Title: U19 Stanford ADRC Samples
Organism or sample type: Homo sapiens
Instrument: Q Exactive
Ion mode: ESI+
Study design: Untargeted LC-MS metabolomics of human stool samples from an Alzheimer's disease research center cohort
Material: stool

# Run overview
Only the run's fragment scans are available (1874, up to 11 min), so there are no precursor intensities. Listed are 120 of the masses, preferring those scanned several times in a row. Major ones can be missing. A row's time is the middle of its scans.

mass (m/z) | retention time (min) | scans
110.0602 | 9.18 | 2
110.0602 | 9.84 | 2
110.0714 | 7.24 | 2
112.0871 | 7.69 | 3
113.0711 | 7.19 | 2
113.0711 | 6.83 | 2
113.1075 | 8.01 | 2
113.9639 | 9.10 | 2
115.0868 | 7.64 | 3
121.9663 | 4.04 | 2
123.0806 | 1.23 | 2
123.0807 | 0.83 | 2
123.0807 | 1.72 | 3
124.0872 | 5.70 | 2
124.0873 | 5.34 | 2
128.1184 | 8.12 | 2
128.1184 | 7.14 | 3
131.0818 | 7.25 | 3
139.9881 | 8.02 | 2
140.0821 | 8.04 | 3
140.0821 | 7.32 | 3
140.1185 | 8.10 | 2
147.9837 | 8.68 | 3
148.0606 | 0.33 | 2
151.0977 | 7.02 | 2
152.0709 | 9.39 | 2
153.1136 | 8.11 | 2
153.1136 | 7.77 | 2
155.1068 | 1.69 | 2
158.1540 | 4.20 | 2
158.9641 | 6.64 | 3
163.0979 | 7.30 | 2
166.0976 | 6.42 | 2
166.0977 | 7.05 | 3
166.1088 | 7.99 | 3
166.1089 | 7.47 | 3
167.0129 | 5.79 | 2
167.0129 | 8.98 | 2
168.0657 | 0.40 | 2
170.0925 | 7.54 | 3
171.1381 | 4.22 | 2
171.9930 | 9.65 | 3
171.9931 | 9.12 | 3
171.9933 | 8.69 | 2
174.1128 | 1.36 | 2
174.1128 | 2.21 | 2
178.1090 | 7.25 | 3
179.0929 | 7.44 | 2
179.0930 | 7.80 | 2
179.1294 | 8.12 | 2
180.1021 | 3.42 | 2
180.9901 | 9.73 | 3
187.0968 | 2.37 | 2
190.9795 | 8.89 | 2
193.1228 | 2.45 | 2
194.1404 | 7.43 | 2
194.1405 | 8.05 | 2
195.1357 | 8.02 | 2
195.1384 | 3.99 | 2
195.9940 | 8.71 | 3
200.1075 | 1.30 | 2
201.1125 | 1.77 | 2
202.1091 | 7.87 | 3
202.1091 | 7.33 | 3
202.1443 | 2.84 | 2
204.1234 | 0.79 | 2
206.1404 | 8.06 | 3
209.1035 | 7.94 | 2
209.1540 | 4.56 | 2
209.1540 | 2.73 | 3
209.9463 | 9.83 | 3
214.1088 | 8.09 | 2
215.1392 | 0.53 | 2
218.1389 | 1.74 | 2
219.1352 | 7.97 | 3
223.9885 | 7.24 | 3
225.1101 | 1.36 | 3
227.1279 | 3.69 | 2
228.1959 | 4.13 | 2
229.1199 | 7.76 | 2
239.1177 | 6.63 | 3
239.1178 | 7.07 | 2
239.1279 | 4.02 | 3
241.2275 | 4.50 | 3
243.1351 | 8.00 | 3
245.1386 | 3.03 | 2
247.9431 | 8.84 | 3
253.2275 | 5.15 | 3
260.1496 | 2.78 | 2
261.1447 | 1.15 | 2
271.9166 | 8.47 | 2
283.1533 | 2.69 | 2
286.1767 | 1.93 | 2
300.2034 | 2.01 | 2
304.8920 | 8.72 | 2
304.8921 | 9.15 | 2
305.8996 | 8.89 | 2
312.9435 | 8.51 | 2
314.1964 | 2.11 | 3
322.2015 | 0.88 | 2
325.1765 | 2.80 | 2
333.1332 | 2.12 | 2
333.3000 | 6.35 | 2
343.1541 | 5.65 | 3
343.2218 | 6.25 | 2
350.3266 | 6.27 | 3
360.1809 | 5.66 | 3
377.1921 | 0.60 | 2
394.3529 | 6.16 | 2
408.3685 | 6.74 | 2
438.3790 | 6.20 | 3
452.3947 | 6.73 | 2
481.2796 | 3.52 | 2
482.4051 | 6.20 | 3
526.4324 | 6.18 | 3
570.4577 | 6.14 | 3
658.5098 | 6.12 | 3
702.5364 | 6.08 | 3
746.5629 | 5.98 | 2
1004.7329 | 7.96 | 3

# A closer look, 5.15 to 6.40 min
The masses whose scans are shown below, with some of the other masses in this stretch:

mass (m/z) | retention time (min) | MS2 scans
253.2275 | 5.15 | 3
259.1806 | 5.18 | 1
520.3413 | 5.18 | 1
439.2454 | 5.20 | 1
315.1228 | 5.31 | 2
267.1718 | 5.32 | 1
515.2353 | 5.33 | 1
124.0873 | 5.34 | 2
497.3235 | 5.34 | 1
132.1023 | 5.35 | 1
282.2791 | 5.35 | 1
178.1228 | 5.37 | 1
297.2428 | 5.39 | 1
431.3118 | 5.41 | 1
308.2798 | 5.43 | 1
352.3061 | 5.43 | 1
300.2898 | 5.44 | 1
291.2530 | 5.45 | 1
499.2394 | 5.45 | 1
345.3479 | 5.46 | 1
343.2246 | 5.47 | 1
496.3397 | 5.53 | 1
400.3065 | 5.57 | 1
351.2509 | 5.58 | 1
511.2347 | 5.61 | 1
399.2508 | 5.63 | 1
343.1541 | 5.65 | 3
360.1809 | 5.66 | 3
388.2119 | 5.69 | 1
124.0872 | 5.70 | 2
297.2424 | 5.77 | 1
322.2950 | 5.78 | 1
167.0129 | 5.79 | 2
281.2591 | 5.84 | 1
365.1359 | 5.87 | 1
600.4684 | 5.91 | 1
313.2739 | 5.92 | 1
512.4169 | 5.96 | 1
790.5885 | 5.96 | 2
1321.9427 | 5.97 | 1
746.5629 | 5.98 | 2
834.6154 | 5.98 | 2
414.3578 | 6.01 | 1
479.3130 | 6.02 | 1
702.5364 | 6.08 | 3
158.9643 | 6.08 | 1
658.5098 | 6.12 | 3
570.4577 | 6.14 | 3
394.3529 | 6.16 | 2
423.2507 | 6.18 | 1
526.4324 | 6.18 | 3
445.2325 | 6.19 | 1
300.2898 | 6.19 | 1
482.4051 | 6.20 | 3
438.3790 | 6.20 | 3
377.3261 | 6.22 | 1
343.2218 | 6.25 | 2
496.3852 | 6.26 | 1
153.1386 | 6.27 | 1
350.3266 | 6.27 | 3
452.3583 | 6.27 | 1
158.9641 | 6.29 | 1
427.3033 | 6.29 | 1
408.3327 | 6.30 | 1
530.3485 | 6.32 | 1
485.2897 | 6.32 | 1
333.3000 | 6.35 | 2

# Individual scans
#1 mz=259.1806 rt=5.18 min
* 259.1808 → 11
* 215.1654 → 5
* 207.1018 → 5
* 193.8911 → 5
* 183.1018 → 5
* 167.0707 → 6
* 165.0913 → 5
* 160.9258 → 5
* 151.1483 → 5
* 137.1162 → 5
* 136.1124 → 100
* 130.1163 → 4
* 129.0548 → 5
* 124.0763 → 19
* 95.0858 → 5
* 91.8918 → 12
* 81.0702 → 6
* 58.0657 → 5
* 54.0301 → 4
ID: Candidate ion formulas, none certain: C16H23N2O+, score 0.74. The first would be C16H22N2O as [M+H]+. If C16H23N2O+: peaks explained: 151.1483 C11H19+, 136.1124 C9H14N+, 124.0763 C7H10NO+, 95.0858 C7H11+, 81.0702 C6H9+, 58.0657 C3H8N+. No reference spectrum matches.

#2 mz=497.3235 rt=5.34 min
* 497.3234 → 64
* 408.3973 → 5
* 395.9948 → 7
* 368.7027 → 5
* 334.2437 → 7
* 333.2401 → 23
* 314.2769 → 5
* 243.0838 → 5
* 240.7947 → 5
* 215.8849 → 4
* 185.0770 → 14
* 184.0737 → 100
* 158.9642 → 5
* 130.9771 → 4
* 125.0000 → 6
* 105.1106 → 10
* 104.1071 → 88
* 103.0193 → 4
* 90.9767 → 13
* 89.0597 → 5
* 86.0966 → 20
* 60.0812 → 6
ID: By mass alone: 104.1071 C5H14NO+, 89.0597 C4H9O2+, 86.0966 C5H12N+, 60.0812 C3H10N+. Formula: undetermined. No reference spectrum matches.

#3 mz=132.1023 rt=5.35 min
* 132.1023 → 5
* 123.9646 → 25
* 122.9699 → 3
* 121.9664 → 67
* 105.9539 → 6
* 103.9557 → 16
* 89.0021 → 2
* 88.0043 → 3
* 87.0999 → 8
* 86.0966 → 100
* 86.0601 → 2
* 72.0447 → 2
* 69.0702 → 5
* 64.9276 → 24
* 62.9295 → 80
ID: Likely formula C6H13NO2 ([M+H]+, ion C6H14NO2+). Some main peaks are unassigned, so the spectrum may be mixed.

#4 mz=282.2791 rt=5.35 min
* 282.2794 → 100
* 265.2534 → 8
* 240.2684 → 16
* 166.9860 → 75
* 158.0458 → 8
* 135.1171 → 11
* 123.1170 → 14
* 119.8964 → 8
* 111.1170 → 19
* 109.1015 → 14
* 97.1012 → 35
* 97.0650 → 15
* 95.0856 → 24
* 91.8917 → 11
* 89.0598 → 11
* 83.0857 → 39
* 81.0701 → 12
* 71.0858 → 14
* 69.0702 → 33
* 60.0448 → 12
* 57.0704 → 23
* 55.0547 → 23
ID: The ion is C18H36NO+. Confidence 1.00.
Peak formulas, by exact mass:
m/z 282.2794 C18H36NO+ (precursor)
m/z 265.2534 C18H33O+ (NH3 lost)
m/z 240.2684 C16H34N+ (C2H2O lost)
m/z 135.1171 C10H15+
m/z 123.1170 C9H15+
m/z 111.1170 C8H15+
m/z 109.1015 C8H13+
m/z 97.1012 C7H13+
m/z 97.0650 C6H9O+
m/z 95.0856 C7H11+
m/z 83.0857 C6H11+
m/z 81.0701 C6H9+
m/z 71.0858 C5H11+
m/z 69.0702 C5H9+
m/z 60.0448 C2H6NO+
m/z 57.0704 C4H9+
m/z 55.0547 C4H7+

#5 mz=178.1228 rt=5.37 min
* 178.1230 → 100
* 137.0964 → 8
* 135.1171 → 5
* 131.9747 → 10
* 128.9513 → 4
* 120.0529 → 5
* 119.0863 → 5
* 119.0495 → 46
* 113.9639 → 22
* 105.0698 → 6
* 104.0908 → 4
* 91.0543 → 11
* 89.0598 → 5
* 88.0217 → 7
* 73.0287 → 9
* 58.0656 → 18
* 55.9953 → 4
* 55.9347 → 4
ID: The ion is C11H16NO+. Confidence 1.00.
Possible structures for C11H16NO [M]+ (probability):
trimethyl(phenacyl)azanium, C[N+](C)(C)CC(=O)c1ccccc1 (0.26)
(2-formylphenyl)methyl-trimethylazanium, C[N+](C)(C)Cc1ccccc1C=O (0.20)
(3-formylphenyl)methyl-trimethylazanium, C[N+](C)(C)Cc1cccc(C=O)c1 (0.13)
[(E)-2-(4-hydroxyphenyl)ethenyl]-trimethylazanium, C[N+](C)(C)C=Cc1ccc(O)cc1 (0.12)
(4-formylphenyl)methyl-trimethylazanium, C[N+](C)(C)Cc1ccc(C=O)cc1 (0.05)
something else (0.24)
Peak formulas, by exact mass:
m/z 178.1230 C11H16NO+ (precursor)
m/z 137.0964 C9H13O+ (C2H3N lost)
m/z 135.1171 C10H15+ (HNCO lost)
m/z 119.0863 C9H11+ (C2H5NO lost)
m/z 119.0495 C8H7O+ (C3H9N lost)
m/z 105.0698 C8H9+ (C3H7NO lost)
m/z 91.0543 C7H7+ (C4H9NO lost)
m/z 58.0656 C3H8N+

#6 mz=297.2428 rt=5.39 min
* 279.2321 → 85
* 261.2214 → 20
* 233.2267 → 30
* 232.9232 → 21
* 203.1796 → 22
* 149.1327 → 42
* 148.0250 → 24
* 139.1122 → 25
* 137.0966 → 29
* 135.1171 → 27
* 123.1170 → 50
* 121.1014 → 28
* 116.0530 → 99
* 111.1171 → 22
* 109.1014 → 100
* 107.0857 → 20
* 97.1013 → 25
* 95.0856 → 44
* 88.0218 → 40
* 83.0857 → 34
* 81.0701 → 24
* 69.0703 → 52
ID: The ion is C18H33O3+. Confidence 0.99.
Peak formulas, by exact mass:
m/z 279.2321 C18H31O2+ (H2O lost)
m/z 261.2214 C18H29O+ (2 H2O lost)
m/z 233.2267 C17H29+ (CH2O2 + H2O lost)
m/z 203.1796 C15H23+
m/z 149.1327 C11H17+
m/z 139.1122 C9H15O+
m/z 137.0966 C9H13O+
m/z 135.1171 C10H15+
m/z 123.1170 C9H15+
m/z 121.1014 C9H13+
m/z 111.1171 C8H15+
m/z 109.1014 C8H13+
m/z 107.0857 C8H11+
m/z 97.1013 C7H13+
m/z 95.0856 C7H11+
m/z 83.0857 C6H11+
m/z 81.0701 C6H9+
m/z 69.0703 C5H9+

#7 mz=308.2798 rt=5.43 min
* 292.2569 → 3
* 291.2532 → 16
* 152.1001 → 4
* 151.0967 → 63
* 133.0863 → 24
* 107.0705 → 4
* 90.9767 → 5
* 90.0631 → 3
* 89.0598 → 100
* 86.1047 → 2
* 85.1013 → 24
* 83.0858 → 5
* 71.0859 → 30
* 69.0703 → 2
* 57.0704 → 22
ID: Likely formula C16H34O4 ([M+NH4]+, ion C16H38NO4+). Confidence 0.98. Likely class: Organooxygen compounds.
Possible structures for C16H34O4 [M+NH4]+ (probability):
2-[2-(2-decoxyethoxy)ethoxy]ethanol, CCCCCCCCCCOCCOCCOCCO (0.49)
2-[2-[2-(8-methylnonoxy)ethoxy]ethoxy]ethanol, CC(C)CCCCCCCOCCOCCOCCO (0.14)
2-[2-[2-(3-methylnonoxy)ethoxy]ethoxy]ethanol, CCCCCCC(C)CCOCCOCCOCCO (0.06)
2-[2-[2-(7-methylnonoxy)ethoxy]ethoxy]ethanol, CCC(C)CCCCCCOCCOCCOCCO (0.04)
something else (0.27)
Peak formulas, by exact mass:
m/z 291.2532 C16H35O4+ (NH3 lost)
m/z 151.0967 C6H15O4+
m/z 85.1013 C6H13+
m/z 83.0858 C6H11+
m/z 71.0859 C5H11+
m/z 57.0704 C4H9+

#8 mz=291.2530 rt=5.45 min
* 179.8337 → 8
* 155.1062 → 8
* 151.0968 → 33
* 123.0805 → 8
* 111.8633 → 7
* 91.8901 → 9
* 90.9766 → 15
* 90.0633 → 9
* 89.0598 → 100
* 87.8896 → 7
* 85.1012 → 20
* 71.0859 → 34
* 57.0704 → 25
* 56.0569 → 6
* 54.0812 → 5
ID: Comes out with scan 7, and the two masses fit one molecule, C16H34O4, as [M+NH4]+ there and [M+H]+ here. [M+H]+ of C16H34O4; probably 2-[2-(2-decoxyethoxy)ethoxy]ethanol, CCCCCCCCCCOCCOCCOCCO or a near isomer. Confidence 0.71. Likely class: Organooxygen compounds.
Peak formulas, by exact mass:
m/z 155.1062 C9H15O2+
m/z 151.0968 C6H15O4+
m/z 123.0805 C8H11O+
m/z 85.1012 C6H13+
m/z 71.0859 C5H11+
m/z 57.0704 C4H9+

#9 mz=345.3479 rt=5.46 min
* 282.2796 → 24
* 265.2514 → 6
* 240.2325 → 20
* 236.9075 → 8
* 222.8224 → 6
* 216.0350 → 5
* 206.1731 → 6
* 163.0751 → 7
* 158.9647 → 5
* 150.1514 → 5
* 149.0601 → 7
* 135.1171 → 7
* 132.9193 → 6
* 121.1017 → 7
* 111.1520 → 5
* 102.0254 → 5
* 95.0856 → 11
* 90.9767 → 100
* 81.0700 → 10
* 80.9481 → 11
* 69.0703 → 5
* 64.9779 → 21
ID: By mass alone: 135.1171 C10H15+, 121.1017 C9H13+, 95.0856 C7H11+, 81.0700 C6H9+. Formula: undetermined. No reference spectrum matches.

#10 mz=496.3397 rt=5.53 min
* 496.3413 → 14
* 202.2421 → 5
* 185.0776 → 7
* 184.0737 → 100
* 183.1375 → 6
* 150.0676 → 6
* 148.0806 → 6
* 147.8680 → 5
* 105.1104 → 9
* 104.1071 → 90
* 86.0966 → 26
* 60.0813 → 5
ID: Fragments are those of a lysophosphatidylcholine. Mass fits LPC 16:0, C24H50NO7P, as [M+H]+.
Peak formulas, by exact mass:
m/z 496.3413 C24H51NO7P+ (precursor)
m/z 184.0737 C5H15NO4P+
m/z 183.1375 C11H19O2+
m/z 104.1071 C5H14NO+
m/z 86.0966 C5H12N+
m/z 60.0813 C3H10N+

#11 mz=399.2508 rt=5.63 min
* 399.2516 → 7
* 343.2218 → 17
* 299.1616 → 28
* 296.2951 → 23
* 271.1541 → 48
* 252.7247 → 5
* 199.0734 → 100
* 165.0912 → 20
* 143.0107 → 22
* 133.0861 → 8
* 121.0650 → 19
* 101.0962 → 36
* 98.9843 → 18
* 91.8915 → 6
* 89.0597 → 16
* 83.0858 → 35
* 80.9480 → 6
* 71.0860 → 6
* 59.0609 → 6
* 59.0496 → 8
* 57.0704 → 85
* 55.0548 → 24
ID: Tri(butoxyethyl)phosphate, CCCCOCCOP(=O)(OCCOCCCC)OCCOCCCC; C18H39O7P, [M+H]+. No standard was run. Confidence 0.93. Likely class: Organic phosphoric acids and derivatives.
Possible structures for C18H39O7P [M+H]+ (probability):
Tri(butoxyethyl)phosphate, CCCCOCCOP(=O)(OCCOCCCC)OCCOCCCC (0.93)
something else (0.07)
Peak formulas, by exact mass:
m/z 399.2516 C18H40O7P+ (precursor)
m/z 299.1616 C12H28O6P+ (*OP(=O)(OCCOCCCC)OCCOCCCC)
m/z 199.0734 C6H16O5P+
m/z 165.0912 C10H13O2+
m/z 143.0107 C2H8O5P+
m/z 133.0861 C6H13O3+
m/z 121.0650 C8H9O+
m/z 101.0962 C6H13O+ (*CCOCCCC)
m/z 98.9843 H4O4P+
m/z 89.0597 C4H9O2+
m/z 83.0858 C6H11+
m/z 71.0860 C5H11+
m/z 59.0496 C3H7O+
m/z 57.0704 C4H9+ (*CCCC)
m/z 55.0548 C4H7+

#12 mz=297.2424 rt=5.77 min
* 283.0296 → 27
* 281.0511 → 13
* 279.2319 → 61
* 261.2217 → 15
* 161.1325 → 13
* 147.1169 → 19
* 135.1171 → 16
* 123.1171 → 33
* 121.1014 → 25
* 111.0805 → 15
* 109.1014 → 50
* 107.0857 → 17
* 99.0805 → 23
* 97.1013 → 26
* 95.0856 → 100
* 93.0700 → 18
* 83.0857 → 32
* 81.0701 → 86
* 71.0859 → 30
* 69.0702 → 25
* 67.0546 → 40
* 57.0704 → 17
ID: The ion is C18H33O3+. Confidence 1.00.
Peak formulas, by exact mass:
m/z 279.2319 C18H31O2+ (H2O lost)
m/z 261.2217 C18H29O+ (2 H2O lost)
m/z 161.1325 C12H17+
m/z 147.1169 C11H15+
m/z 135.1171 C10H15+
m/z 123.1171 C9H15+
m/z 121.1014 C9H13+
m/z 111.0805 C7H11O+
m/z 109.1014 C8H13+
m/z 107.0857 C8H11+
m/z 99.0805 C6H11O+
m/z 97.1013 C7H13+
m/z 95.0856 C7H11+
m/z 93.0700 C7H9+
m/z 83.0857 C6H11+
m/z 81.0701 C6H9+
m/z 71.0859 C5H11+
m/z 69.0702 C5H9+
m/z 67.0546 C5H7+
m/z 57.0704 C4H9+

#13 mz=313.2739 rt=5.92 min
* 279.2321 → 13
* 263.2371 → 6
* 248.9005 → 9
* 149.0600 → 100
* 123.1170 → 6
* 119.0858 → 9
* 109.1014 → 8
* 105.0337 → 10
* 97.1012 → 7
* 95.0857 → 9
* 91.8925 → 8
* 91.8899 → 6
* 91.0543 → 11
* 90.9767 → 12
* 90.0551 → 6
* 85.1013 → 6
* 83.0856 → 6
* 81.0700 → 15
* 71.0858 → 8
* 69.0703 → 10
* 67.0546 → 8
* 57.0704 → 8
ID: Ion formula probably C19H37O3+. May be an in-source fragment.

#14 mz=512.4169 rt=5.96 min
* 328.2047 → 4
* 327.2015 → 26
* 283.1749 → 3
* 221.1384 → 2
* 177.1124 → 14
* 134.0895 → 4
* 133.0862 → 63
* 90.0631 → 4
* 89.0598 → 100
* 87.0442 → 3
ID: Likely formula C26H54O8 ([M+NH4]+, ion C26H58NO8+). Confidence 0.96. Likely class: Organooxygen compounds.
Peak formulas, by exact mass:
m/z 327.2015 C14H31O8+
m/z 177.1124 C8H17O4+
m/z 133.0862 C6H13O3+
m/z 89.0598 C4H9O2+

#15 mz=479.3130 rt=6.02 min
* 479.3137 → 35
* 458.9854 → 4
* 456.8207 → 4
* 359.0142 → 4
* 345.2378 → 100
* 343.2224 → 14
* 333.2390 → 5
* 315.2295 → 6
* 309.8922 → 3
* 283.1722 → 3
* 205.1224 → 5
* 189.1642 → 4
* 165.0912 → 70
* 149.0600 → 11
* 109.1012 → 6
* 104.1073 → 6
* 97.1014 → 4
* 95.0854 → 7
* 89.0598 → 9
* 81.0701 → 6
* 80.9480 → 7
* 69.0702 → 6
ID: By mass alone: 109.1012 C8H13+, 104.1073 C5H14NO+, 95.0854 C7H11+, 89.0598 C4H9O2+, 81.0701 C6H9+, 69.0702 C5H9+. Candidate ion formulas, none certain: C26H43N2O6+, score 0.16. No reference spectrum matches.

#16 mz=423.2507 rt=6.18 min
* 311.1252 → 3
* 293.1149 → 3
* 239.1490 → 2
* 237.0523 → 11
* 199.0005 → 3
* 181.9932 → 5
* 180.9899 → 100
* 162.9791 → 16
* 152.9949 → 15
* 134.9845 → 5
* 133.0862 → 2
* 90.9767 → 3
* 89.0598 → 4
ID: [M+H]+ of C20H39O7P, probably dibutyl 2-dibutoxyphosphorylbutanedioate, CCCCOC(=O)CC(C(=O)OCCCC)P(=O)(OCCCC)OCCCC. Confidence 0.75.
Possible structures for C20H39O7P [M+H]+ (probability):
dibutyl 2-dibutoxyphosphorylbutanedioate, CCCCOC(=O)CC(C(=O)OCCCC)P(=O)(OCCCC)OCCCC (0.75)
something else (0.25)
Peak formulas, by exact mass:
m/z 237.0523 C8H14O6P+
m/z 180.9899 C4H6O6P+
m/z 162.9791 C4H4O5P+
m/z 152.9949 C3H6O5P+
m/z 134.9845 C3H4O4P+

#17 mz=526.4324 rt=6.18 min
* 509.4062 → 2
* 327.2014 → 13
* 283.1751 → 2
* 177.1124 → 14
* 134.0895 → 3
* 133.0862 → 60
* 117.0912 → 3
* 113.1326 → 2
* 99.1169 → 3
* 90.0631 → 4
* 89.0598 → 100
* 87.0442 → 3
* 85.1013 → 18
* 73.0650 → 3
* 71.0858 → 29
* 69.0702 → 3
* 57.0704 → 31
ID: [M+NH4]+ of C27H56O8; a weak lead is CCCCCCCCCCCCCOCCOCCOCCOCCOCCOCCOCCO or something close to it. Confidence 0.69. Likely class: Organooxygen compounds.
Peak formulas, by exact mass:
m/z 327.2014 C14H31O8+
m/z 85.1013 C6H13+
m/z 71.0858 C5H11+
m/z 57.0704 C4H9+

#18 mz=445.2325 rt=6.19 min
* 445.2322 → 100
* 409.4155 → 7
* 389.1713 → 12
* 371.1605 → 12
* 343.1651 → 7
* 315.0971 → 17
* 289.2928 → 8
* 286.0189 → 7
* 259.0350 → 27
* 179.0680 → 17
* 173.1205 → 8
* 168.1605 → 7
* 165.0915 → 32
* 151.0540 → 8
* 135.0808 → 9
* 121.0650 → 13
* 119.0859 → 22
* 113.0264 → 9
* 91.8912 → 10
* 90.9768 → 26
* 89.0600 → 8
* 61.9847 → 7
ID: Comes out with scan 16, and the two masses fit one molecule, C20H39O7P, as [M+H]+ there and [M+Na]+ here. The ion is then C20H39NaO7P+.
Possible structures for C20H39O7P [M+Na]+ (probability):
dibutyl 2-dibutoxyphosphorylbutanedioate, CCCCOC(=O)CC(C(=O)OCCCC)P(=O)(OCCCC)OCCCC (0.48)
CC(C)COC(=O)CC(C(=O)OCC(C)C)P(=O)(OCC(C)C)OCC(C)C (in silico) (0.04)
something else (0.48)
Peak formulas, by exact mass:
m/z 445.2322 C20H39NaO7P+ (precursor)
m/z 389.1713 C16H31NaO7P+ (C4H8 lost)
m/z 371.1605 C16H29NaO6P+ (C4H10O lost)
m/z 343.1651 C15H29NaO5P+
m/z 315.0971 C12H21NaO6P+
m/z 259.0350 C8H13NaO6P+
m/z 179.0680 C8H12NaO3+
m/z 165.0915 C10H13O2+
m/z 151.0540 C12H7+
m/z 135.0808 C9H11O+
m/z 121.0650 C8H9O+
m/z 119.0859 C9H11+
m/z 89.0600 C4H9O2+

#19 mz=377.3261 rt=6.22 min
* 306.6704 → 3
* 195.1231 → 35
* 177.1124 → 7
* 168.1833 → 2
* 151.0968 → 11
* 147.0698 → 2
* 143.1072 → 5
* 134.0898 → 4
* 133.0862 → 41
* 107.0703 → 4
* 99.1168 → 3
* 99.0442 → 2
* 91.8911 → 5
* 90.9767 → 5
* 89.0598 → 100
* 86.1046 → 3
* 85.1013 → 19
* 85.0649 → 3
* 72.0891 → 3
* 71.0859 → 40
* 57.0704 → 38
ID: [M+H]+ of C21H44O5; a weak lead is 2-[2-[2-(2-tridecoxyethoxy)ethoxy]ethoxy]ethanol, CCCCCCCCCCCCCOCCOCCOCCOCCO or something close to it. Confidence 0.58. Likely class: Organooxygen compounds.
Peak formulas, by exact mass:
m/z 195.1231 C8H19O5+
m/z 151.0968 C6H15O4+
m/z 143.1072 C8H15O2+
m/z 107.0703 C4H11O3+
m/z 85.1013 C6H13+
m/z 71.0859 C5H11+
m/z 57.0704 C4H9+

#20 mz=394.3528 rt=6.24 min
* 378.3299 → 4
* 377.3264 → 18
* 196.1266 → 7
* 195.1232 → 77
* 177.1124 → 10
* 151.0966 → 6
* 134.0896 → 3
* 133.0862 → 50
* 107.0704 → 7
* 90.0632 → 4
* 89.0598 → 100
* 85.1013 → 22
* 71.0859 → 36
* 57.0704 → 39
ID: Comes out with scan 19, and the two masses fit one molecule, C21H44O5, as [M+H]+ there and [M+NH4]+ here. So this ion is probably C21H48NO5+.
Peak formulas, by exact mass:
m/z 377.3264 C21H45O5+ (NH3 lost)
m/z 195.1232 C8H19O5+
m/z 151.0966 C6H15O4+
m/z 107.0704 C4H11O3+
m/z 85.1013 C6H13+
m/z 71.0859 C5H11+
m/z 57.0704 C4H9+

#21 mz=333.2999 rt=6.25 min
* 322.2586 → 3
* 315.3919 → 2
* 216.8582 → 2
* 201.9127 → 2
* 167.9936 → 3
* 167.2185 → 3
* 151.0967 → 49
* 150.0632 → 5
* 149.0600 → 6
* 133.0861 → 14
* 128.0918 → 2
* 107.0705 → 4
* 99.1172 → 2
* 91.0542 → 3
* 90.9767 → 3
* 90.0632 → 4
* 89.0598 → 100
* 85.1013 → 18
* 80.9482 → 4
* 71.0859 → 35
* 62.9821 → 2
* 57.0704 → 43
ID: [M+H]+ of C19H40O4; a weak lead is 2-[2-(2-tridecoxyethoxy)ethoxy]ethanol, CCCCCCCCCCCCCOCCOCCOCCO or something close to it. Confidence 0.64. Likely class: Organooxygen compounds.
Peak formulas, by exact mass:
m/z 151.0967 C6H15O4+
m/z 107.0705 C4H11O3+
m/z 85.1013 C6H13+
m/z 71.0859 C5H11+
m/z 57.0704 C4H9+

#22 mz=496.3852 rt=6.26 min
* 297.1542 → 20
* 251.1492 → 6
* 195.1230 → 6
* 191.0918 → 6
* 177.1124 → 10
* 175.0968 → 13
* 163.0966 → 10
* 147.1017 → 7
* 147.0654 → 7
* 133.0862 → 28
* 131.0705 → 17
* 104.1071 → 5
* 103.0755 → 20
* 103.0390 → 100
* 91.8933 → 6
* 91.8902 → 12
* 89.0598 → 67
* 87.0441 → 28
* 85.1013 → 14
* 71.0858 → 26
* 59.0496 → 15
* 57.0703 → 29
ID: [M+NH4]+ of C25H50O8; a weak lead is CCCCCCCCCCCCCOCCOCCOCCOCCOCCOCC(=O)O or something close to it. Confidence 0.58. Likely class: Carboxylic acids and derivatives.
Peak formulas, by exact mass:
m/z 297.1542 C12H25O8+
m/z 251.1492 C11H23O6+
m/z 195.1230 C8H19O5+
m/z 191.0918 C8H15O5+
m/z 177.1124 C8H17O4+
m/z 175.0968 C8H15O4+
m/z 163.0966 C7H15O4+
m/z 147.1017 C7H15O3+
m/z 147.0654 C6H11O4+
m/z 133.0862 C6H13O3+
m/z 131.0705 C6H11O3+
m/z 103.0755 C5H11O2+
m/z 103.0390 C4H7O3+
m/z 89.0598 C4H9O2+
m/z 87.0441 C4H7O2+
m/z 85.1013 C6H13+
m/z 71.0858 C5H11+
m/z 59.0496 C3H7O+
m/z 57.0703 C4H9+

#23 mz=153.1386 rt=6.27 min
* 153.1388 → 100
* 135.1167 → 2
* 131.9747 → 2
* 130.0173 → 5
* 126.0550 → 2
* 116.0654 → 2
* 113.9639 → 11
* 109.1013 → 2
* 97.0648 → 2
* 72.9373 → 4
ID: Ion formula probably C9H17N2+. A better scan would help confirm this.

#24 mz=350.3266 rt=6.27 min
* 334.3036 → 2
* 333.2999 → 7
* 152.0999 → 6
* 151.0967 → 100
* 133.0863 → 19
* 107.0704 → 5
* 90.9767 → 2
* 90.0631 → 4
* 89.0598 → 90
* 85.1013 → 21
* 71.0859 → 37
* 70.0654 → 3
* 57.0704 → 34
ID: Appears at about the same time as scan 21, and together they fit one molecule, C19H40O4, as [M+H]+ there and [M+NH4]+ here. [M+NH4]+ of C19H40O4; a weak lead is 2-[2-(2-tridecoxyethoxy)ethoxy]ethanol, CCCCCCCCCCCCCOCCOCCOCCO or something close to it. Confidence 0.59. Likely class: Organooxygen compounds.
Peak formulas, by exact mass:
m/z 333.2999 C19H41O4+ (NH3 lost)
m/z 151.0967 C6H15O4+
m/z 107.0704 C4H11O3+
m/z 85.1013 C6H13+
m/z 71.0859 C5H11+
m/z 57.0704 C4H9+

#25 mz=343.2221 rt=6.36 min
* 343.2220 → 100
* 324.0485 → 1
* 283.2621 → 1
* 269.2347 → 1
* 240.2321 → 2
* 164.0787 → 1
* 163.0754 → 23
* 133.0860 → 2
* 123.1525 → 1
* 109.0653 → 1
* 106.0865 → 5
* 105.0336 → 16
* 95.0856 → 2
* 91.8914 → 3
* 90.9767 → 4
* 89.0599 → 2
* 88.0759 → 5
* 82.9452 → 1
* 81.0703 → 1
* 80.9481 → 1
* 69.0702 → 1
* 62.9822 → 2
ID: By mass alone: 133.0860 C6H13O3+, 109.0653 C7H9O+, 106.0865 C4H12NO2+, 95.0856 C7H11+, 89.0599 C4H9O2+, 88.0759 C4H10NO+, 81.0703 C6H9+, 69.0702 C5H9+. Candidate ion formulas, none certain: C17H31N2O5+, score 0.11. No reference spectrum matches.

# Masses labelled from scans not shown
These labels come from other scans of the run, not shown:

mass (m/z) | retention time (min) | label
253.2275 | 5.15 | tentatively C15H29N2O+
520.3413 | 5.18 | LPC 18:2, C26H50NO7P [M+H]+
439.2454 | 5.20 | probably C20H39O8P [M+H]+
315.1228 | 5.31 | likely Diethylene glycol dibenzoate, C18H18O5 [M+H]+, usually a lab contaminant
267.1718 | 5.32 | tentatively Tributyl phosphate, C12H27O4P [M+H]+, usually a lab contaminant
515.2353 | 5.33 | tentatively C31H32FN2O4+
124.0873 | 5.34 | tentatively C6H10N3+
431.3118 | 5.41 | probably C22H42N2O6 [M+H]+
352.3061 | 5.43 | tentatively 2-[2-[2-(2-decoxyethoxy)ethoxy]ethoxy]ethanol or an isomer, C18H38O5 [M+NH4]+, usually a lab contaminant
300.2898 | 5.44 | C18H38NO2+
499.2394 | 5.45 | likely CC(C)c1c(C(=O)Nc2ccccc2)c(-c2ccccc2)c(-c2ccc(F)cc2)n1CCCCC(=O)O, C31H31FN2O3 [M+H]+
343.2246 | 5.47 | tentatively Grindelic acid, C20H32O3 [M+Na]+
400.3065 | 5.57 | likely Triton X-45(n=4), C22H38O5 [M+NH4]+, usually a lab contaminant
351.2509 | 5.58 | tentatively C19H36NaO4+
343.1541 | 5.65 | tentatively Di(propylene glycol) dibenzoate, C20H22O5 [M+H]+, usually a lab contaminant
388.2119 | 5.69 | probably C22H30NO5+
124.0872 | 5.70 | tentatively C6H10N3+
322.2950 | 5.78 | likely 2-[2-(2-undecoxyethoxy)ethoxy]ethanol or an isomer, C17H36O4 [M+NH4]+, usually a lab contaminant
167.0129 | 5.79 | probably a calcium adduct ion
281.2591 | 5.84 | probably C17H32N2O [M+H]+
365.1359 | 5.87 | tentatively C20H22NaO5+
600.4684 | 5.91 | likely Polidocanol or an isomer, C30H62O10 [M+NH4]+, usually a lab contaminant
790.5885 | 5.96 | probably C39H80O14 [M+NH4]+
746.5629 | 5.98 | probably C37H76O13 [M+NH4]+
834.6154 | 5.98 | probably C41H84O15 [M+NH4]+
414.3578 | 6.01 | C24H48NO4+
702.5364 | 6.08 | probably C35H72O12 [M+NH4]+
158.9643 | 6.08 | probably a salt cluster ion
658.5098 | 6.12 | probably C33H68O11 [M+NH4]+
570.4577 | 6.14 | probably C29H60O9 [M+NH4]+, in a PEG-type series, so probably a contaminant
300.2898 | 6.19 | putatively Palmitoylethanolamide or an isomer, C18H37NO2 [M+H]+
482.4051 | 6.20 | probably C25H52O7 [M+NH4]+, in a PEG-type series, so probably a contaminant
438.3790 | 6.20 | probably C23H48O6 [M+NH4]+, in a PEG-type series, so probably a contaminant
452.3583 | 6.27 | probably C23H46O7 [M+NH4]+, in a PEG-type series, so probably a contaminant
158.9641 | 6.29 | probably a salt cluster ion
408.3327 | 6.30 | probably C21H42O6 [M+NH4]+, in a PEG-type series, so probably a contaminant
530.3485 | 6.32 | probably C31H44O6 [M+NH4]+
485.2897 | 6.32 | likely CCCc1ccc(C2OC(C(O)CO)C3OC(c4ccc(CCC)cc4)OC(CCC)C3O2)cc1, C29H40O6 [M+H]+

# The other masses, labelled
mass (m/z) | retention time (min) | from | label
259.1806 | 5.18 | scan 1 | no label
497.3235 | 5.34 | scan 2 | no label
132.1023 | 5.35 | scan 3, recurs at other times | probably C6H13NO2 [M+H]+ (the spectrum may be mixed) (perhaps background, or a peak's tail)
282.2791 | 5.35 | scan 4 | C18H36NO+
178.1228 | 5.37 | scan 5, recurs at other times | C11H16NO+ (perhaps background, or a peak's tail)
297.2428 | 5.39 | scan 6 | C18H33O3+
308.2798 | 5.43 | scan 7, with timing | probably [M+NH4]+ of the molecule that gives 291.2530 (likely 2-[2-(2-decoxyethoxy)ethoxy]ethanol or an isomer), usually a lab contaminant
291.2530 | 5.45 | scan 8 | likely 2-[2-(2-decoxyethoxy)ethoxy]ethanol or an isomer, C16H34O4 [M+H]+, usually a lab contaminant
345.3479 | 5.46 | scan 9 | no label
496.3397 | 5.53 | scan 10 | LPC 16:0, C24H50NO7P [M+H]+
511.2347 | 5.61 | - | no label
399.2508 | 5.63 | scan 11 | Tri(butoxyethyl)phosphate, C18H39O7P [M+H]+, usually a lab contaminant
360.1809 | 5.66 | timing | probably [M+NH4]+ of the molecule that gives 343.1541 (tentatively Di(propylene glycol) dibenzoate), usually a lab contaminant
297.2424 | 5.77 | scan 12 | C18H33O3+
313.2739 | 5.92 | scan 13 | tentatively C19H37O3+
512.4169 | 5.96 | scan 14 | probably C26H54O8 [M+NH4]+, in a PEG-type series, so probably a contaminant
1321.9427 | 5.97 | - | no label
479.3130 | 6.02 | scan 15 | no label
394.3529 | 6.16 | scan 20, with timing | probably [M+NH4]+ of the molecule that gives 377.3261 (C21H44O5), usually a lab contaminant
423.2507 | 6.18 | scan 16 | likely dibutyl 2-dibutoxyphosphorylbutanedioate, C20H39O7P [M+H]+, usually a lab contaminant
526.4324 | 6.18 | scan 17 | tentatively CCCCCCCCCCCCCOCCOCCOCCOCCOCCOCCOCCO or an isomer, C27H56O8 [M+NH4]+, usually a lab contaminant
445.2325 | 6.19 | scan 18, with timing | probably [M+Na]+ of the molecule that gives 423.2507 (likely dibutyl 2-dibutoxyphosphorylbutanedioate), usually a lab contaminant
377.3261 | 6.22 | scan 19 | tentatively 2-[2-[2-(2-tridecoxyethoxy)ethoxy]ethoxy]ethanol or an isomer, C21H44O5 [M+H]+, usually a lab contaminant
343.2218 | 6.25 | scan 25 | no label
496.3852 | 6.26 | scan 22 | tentatively CCCCCCCCCCCCCOCCOCCOCCOCCOCCOCC(=O)O or an isomer, C25H50O8 [M+NH4]+, usually a lab contaminant
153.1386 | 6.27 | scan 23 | tentatively C9H17N2+
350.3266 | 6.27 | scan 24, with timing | probably [M+NH4]+ of the molecule that gives 333.3000 (tentatively 2-[2-(2-tridecoxyethoxy)ethoxy]ethanol or an isomer), usually a lab contaminant
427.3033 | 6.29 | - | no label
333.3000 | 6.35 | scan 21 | tentatively 2-[2-(2-tridecoxyethoxy)ethoxy]ethanol or an isomer, C19H40O4 [M+H]+, usually a lab contaminant

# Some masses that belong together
- At 5.45 min, 2 masses probably come from one molecule, likely 2-[2-(2-decoxyethoxy)ethoxy]ethanol or an isomer (C16H34O4), usually a lab contaminant: 291.2530 [M+H]+ and 308.2798 [M+NH4]+.
- At 5.65 min, 2 masses probably come from one molecule, tentatively Di(propylene glycol) dibenzoate (C20H22O5), usually a lab contaminant: 343.1541 [M+H]+ and 360.1809 [M+NH4]+.
- At 6.18 min, 2 masses probably come from one molecule, likely dibutyl 2-dibutoxyphosphorylbutanedioate (C20H39O7P), usually a lab contaminant: 423.2507 [M+H]+ and 445.2325 [M+Na]+.
- At 6.22 min, 2 masses probably come from one molecule, tentatively 2-[2-[2-(2-tridecoxyethoxy)ethoxy]ethoxy]ethanol or an isomer (C21H44O5), usually a lab contaminant: 377.3261 [M+H]+ and 394.3529 [M+NH4]+.
- At 6.35 min, 2 masses probably come from one molecule, tentatively 2-[2-(2-tridecoxyethoxy)ethoxy]ethanol or an isomer (C19H40O4), usually a lab contaminant: 333.3000 [M+H]+ and 350.3266 [M+NH4]+.